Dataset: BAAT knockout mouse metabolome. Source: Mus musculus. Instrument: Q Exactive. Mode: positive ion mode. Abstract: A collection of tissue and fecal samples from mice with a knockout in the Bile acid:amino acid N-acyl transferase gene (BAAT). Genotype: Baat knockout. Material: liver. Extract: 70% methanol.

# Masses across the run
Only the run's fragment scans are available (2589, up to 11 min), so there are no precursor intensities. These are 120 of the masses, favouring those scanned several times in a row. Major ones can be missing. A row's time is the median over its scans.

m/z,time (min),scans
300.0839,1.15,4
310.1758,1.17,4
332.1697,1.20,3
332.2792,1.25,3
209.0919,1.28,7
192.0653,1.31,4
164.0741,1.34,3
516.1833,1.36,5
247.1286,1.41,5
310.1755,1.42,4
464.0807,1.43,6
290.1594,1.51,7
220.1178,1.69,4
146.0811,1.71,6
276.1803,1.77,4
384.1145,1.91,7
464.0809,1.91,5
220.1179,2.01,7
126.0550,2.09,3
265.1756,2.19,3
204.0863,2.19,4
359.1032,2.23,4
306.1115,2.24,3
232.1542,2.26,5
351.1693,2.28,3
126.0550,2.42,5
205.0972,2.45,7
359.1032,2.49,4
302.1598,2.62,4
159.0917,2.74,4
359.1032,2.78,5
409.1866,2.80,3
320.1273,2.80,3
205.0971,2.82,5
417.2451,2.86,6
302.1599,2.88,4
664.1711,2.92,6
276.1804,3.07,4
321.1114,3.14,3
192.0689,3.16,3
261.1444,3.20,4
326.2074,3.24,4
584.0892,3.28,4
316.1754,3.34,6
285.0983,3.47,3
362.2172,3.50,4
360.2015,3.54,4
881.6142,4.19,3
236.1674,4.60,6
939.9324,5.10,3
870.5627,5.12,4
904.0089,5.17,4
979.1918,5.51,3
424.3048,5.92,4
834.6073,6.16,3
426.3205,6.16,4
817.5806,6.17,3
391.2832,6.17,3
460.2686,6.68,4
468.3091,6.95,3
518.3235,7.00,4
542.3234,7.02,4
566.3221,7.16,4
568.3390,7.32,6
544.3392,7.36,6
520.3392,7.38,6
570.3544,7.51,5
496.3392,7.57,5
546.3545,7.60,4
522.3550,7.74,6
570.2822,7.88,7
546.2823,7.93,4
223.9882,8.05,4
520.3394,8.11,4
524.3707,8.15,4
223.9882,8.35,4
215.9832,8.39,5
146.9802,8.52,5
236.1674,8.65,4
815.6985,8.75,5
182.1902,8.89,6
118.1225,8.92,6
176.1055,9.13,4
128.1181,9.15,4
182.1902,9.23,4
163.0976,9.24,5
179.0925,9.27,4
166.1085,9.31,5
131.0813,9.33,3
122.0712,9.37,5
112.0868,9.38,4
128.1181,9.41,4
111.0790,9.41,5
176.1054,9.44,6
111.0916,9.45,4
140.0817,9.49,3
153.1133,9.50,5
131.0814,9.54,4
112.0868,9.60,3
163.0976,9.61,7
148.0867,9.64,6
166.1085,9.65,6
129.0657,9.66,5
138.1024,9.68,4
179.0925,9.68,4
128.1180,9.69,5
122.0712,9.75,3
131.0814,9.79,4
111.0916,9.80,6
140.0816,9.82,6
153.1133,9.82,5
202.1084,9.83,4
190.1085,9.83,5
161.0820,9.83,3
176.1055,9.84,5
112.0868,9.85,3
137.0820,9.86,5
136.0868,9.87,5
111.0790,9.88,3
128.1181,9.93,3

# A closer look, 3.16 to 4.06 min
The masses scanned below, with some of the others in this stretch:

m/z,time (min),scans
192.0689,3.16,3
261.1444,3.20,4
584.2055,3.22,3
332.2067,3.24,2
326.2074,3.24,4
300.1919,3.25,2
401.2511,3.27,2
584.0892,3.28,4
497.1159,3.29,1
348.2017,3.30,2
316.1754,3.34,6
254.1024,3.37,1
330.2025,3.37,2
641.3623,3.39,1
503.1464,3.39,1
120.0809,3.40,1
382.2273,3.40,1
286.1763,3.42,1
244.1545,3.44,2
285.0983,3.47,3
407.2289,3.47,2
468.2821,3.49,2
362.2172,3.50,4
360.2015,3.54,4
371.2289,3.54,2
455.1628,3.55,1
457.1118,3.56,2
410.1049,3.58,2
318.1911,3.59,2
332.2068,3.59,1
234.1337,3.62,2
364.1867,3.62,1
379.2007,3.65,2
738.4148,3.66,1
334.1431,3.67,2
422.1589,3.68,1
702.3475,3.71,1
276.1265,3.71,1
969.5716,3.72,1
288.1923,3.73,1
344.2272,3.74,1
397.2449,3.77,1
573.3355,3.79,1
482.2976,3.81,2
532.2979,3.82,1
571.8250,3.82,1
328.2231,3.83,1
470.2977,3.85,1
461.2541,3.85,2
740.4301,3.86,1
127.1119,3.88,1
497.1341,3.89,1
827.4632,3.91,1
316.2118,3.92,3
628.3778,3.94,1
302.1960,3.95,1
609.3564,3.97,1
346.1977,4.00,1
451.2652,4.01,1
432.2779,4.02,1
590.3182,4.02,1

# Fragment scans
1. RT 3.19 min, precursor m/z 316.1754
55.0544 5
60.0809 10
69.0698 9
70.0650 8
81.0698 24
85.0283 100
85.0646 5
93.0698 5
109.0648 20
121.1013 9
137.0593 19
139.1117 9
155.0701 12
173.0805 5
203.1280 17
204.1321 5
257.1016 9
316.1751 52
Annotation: Lipid: CAR 8:2;O2 (C15H25NO6, [M+H]+). Only the carbons, unsaturation and extra oxygens of the chain are known.

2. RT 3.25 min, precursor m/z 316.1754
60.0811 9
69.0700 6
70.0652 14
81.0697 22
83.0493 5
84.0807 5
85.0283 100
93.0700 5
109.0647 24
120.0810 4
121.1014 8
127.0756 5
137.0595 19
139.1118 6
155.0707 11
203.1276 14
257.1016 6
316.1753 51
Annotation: CAR 8:2;O2, C15H25NO6, [M+H]+; acylcarnitine by its class-specific fragments.

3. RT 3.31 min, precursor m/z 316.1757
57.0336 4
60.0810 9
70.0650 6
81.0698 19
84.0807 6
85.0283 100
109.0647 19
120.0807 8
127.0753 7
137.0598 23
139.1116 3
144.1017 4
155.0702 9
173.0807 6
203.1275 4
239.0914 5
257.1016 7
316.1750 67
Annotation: [M+H]+ of CAR 8:2;O2, C15H25NO6 (rule-based lipid annotation).

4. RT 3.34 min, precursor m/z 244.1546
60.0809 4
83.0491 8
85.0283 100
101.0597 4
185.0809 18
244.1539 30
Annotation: Lipid CAR 5:1 (C12H22NO4, [M]+), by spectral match. The chain is known only by its carbons and double bonds.

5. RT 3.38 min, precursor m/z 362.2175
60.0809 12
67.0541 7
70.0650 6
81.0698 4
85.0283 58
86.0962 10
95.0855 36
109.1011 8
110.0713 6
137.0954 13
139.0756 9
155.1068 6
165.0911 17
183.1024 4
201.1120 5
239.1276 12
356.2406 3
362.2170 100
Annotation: [M+H]+ of CAR 10:1;O3, C17H31NO7.

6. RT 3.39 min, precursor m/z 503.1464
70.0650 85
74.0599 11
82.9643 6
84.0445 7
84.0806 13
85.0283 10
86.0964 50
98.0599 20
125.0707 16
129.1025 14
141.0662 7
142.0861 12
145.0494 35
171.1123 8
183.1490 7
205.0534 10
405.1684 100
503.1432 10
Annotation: Losses from the precursor: H3PO4 to 405.1684. Small ions: 145.0494 C6H9O4+, 125.0707 C6H9N2O+, 98.0599 C5H8NO+, 86.0964 C5H12N+, 70.0650 C4H8N+. Possible markers: 86.0964 (leucine or isoleucine immonium), 70.0650 (proline immonium).

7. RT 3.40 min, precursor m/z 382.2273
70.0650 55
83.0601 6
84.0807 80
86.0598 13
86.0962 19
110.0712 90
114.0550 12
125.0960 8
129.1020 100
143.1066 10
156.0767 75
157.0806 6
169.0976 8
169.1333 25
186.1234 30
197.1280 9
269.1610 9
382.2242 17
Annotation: Small ions: 156.0767 C6H10N3O2+, 129.1020 C6H13N2O+, 110.0712 C5H8N3+, 84.0807 C5H10N+, 70.0650 C4H8N+. Possible markers: 110.0712 (histidine immonium), 84.0807 (lysine or pipecolate immonium), 70.0650 (proline immonium). Ranked ion formulas (unconfirmed): C18H32N5O2S+, score 0.10.

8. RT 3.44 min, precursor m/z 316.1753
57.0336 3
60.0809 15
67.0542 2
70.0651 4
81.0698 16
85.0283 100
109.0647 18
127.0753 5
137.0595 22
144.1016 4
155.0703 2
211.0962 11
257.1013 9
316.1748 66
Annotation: Level 3: CAR 8:2;O2 | C15H25NO6 | [M+H]+. Only the carbons, unsaturation and extra oxygens of the chain are known.

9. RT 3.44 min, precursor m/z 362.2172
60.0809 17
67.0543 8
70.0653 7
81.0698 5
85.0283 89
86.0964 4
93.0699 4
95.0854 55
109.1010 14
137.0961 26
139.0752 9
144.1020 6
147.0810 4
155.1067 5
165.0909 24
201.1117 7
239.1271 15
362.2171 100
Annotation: [M+H]+ of CAR 10:1;O3, C17H31NO7.

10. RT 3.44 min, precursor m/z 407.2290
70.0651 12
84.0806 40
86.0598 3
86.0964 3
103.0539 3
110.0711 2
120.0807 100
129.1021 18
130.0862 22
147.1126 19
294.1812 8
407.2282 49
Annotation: C20H31N4O5+; most likely C20H30N4O5 as [M+H]+. No structure assigned.
Structure candidates for C20H30N4O5 [M+H]+, most likely first: CC(=O)NC(C)C(=O)NC(Cc1ccccc1)C(=O)NC(CCCCN)C(=O)O (in silico): 22%; something else: 78%

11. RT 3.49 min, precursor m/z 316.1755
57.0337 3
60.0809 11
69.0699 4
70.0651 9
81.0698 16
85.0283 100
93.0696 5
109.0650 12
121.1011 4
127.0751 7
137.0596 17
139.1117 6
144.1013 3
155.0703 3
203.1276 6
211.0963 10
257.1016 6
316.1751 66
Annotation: Fragments are those of a acylcarnitine. Mass fits CAR 8:2;O2, C15H25NO6, as [M+H]+.

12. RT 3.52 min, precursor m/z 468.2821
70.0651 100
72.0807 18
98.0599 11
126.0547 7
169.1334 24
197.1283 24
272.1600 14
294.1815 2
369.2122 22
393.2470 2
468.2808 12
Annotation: C22H38N5O6+; most likely C22H37N5O6 as [M+H]+. No structure assigned. Likely class: Polypeptides.
Structure candidates for C22H37N5O6 [M+H]+, most likely first: CC(C)C(N)C(=O)N1CCCC1C(=O)N1CCCC1C(=O)NC(C(=O)NCC(=O)O)C(C)C (in silico): 20%; something else: 80%

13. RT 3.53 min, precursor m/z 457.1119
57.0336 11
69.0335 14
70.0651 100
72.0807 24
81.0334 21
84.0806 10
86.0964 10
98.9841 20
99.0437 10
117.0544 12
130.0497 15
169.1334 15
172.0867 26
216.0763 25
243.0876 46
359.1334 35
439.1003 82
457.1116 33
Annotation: Formula C17H21N4O9P, ion [M+H]+. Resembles flavin mononucleotide (Cc1cc2nc3c(=O)[nH]c(=O)nc-3n(CC(O)C(O)C(O)COP(=O)(O)O)c2cc1C) but not peak for peak; possibly an isomer.

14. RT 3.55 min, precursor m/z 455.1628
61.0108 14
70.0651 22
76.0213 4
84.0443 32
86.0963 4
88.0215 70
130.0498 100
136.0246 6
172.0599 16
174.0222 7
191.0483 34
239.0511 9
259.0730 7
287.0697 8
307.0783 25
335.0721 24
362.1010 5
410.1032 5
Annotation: Small ions: 130.0498 C5H8NO3+, 84.0443 C4H6NO+, 70.0651 C4H8N+. Possible markers: 84.0443 (glutamate or glutamine fragment), 70.0651 (proline immonium).

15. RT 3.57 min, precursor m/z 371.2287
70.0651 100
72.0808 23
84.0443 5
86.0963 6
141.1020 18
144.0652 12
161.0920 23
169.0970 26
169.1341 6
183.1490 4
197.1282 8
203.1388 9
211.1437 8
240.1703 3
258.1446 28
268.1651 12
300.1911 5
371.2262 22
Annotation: C17H31N4O5+; most likely C17H30N4O5 as [M+H]+. No structure assigned. Likely class: Polypeptides.
Structure candidates for C17H30N4O5 [M+H]+, most likely first: COC(=O)C(C)NC(=O)C(NC(=O)C1CCCN1C(=O)C(C)N)C(C)C (in silico): 13%; something else: 87%

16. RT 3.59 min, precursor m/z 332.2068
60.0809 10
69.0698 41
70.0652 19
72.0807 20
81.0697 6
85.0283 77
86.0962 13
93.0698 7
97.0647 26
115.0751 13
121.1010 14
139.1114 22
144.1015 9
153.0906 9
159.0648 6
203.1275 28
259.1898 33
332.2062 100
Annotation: Level 3: CAR 9:1;O2 | C16H29NO6 | [M+H]+.

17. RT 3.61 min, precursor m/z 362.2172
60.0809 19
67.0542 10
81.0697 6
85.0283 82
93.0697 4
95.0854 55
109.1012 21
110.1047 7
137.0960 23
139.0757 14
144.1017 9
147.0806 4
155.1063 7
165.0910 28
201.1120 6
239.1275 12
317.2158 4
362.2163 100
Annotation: [M+H]+ of CAR 10:1;O3, C17H31NO7.

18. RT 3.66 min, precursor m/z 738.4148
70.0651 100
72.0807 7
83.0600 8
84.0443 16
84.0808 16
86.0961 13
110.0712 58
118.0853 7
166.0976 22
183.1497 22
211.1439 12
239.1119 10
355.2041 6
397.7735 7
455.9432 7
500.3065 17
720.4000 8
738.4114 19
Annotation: Small ions: 110.0712 C5H8N3+, 86.0961 C5H12N+, 84.0808 C5H10N+, 84.0443 C4H6NO+, 70.0651 C4H8N+. Possible markers: 110.0712 (histidine immonium), 84.0808 (lysine or pipecolate immonium), 84.0443 (glutamate or glutamine fragment).

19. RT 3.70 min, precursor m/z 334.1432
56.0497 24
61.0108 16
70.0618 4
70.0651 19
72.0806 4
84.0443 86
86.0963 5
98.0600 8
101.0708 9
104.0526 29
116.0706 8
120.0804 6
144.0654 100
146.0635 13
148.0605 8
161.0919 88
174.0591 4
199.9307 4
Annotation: C13H24N3O5S+; most likely C13H23N3O5S as [M+H]+. No structure assigned.
Structure candidates for C13H23N3O5S [M+H]+, most likely first: COC(=O)C(CCC(N)=O)NC(=O)C(CCSC)NC(C)=O (in silico): 22%; something else: 78%

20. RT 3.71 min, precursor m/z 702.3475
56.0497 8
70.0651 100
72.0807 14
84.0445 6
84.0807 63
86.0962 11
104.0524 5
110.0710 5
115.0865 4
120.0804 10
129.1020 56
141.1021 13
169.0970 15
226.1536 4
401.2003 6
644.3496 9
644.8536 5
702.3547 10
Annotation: C30H52N7O10S+; most likely C30H51N7O10S as [M+H]+. No structure assigned.

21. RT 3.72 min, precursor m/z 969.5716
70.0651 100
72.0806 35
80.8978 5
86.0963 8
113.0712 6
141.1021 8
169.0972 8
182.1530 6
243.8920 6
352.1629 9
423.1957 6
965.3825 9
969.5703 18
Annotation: Small ions: 169.0972 C8H13N2O2+, 141.1021 C7H13N2O+, 86.0963 C5H12N+, 72.0806 C4H10N+, 70.0651 C4H8N+. Possible markers: 70.0651 (proline immonium).

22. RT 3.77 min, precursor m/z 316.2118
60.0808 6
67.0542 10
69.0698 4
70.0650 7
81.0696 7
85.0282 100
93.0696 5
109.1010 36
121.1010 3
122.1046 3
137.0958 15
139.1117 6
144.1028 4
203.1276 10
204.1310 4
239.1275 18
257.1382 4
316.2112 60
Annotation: Lipid: CAR 9:1;O (C16H29NO5, [M+H]+). Only the carbons, unsaturation and extra oxygens of the chain are known.

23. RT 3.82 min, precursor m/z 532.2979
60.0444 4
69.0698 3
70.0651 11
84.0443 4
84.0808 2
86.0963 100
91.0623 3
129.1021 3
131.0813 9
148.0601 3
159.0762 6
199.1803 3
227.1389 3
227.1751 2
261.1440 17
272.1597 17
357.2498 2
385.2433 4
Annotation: C23H42N5O9+; most likely C23H41N5O9 as [M+H]+. No structure assigned.

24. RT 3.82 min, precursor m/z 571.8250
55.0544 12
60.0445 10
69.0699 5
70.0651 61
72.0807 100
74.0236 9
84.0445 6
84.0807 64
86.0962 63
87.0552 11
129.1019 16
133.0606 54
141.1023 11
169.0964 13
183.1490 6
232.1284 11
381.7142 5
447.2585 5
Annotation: Small ions: 129.1019 C6H13N2O+, 86.0962 C5H12N+, 84.0807 C5H10N+, 72.0807 C4H10N+, 70.0651 C4H8N+. Possible markers: 86.0962 (leucine or isoleucine immonium), 84.0807 (lysine or pipecolate immonium), 70.0651 (proline immonium).

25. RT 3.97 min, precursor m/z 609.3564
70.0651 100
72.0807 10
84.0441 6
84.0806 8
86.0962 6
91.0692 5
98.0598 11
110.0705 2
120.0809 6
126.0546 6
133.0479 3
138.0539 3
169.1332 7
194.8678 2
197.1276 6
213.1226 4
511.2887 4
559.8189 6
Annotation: Small ions: 169.1332 C9H17N2O+, 98.0598 C5H8NO+, 84.0806 C5H10N+, 72.0807 C4H10N+, 70.0651 C4H8N+. Possible markers: 70.0651 (proline immonium).

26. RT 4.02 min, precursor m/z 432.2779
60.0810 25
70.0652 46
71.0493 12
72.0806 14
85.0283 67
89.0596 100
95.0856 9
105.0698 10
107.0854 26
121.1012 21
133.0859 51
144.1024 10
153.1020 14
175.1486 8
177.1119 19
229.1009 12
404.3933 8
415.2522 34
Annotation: Losses from the precursor: NH3 to 415.2522. Tentative composition C18H42NO10+. A better scan would help confirm this.

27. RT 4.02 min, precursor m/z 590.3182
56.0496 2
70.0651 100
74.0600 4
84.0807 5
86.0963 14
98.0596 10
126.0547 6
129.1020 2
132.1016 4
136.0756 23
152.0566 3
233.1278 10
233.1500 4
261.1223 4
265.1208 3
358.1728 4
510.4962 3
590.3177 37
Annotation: Small ions: 136.0756 C8H10NO+, 126.0547 C6H8NO2+, 86.0963 C5H12N+, 84.0807 C5H10N+, 70.0651 C4H8N+. Possible markers: 136.0756 (tyrosine immonium), 70.0651 (proline immonium).

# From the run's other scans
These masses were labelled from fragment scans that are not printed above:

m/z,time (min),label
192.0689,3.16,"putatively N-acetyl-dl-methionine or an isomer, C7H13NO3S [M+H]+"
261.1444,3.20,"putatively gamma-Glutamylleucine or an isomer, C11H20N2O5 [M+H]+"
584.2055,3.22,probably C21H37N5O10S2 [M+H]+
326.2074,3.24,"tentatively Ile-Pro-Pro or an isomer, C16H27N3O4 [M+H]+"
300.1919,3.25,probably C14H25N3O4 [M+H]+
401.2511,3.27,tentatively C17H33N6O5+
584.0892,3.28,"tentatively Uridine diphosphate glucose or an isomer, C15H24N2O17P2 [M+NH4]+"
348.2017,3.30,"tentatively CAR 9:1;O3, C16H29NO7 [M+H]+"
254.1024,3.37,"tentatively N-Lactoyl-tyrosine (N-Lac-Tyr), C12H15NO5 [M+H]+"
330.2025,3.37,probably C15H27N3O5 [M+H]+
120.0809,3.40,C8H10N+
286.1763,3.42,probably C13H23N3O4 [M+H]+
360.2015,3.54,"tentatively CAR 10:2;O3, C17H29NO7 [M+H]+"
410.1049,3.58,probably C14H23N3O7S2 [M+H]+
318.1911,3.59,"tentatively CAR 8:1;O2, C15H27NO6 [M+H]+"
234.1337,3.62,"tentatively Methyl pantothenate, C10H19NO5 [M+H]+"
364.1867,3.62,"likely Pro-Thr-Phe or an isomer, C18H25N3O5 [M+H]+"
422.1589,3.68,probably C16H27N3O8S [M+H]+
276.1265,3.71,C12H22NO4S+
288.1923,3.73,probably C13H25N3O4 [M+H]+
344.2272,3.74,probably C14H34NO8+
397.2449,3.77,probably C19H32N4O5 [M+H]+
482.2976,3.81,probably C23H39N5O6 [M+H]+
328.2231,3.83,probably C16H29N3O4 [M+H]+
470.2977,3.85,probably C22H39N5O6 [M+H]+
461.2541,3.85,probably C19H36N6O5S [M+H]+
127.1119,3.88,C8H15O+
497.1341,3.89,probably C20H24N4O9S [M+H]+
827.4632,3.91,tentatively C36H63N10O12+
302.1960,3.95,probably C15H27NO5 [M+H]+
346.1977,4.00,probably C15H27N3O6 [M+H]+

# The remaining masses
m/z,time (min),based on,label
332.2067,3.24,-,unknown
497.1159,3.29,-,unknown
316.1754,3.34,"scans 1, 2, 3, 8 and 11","CAR 8:2;O2, C15H25NO6 [M+H]+"
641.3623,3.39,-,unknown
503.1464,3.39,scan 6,unknown
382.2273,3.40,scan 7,unknown
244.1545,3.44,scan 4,"putatively CAR 5:1, C12H22NO4 [M]+"
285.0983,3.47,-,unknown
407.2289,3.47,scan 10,probably C20H30N4O5 [M+H]+
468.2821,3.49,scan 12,probably C22H37N5O6 [M+H]+
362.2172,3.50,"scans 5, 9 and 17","CAR 10:1;O3, C17H31NO7 [M+H]+"
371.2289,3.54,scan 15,probably C17H30N4O5 [M+H]+
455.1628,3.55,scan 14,unknown
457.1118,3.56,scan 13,"tentatively flavin mononucleotide or an isomer, C17H21N4O9P [M+H]+"
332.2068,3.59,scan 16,"CAR 9:1;O2, C16H29NO6 [M+H]+"
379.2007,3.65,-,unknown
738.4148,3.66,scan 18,unknown
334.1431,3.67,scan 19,probably C13H23N3O5S [M+H]+
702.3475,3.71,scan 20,probably C30H51N7O10S [M+H]+
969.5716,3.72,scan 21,unknown
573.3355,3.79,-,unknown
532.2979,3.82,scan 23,probably C23H41N5O9 [M+H]+
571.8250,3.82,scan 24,unknown
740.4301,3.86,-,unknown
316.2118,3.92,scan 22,"CAR 9:1;O, C16H29NO5 [M+H]+"
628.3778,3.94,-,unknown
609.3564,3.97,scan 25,unknown
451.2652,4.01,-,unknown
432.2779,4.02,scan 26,tentatively C18H42NO10+
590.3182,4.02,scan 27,unknown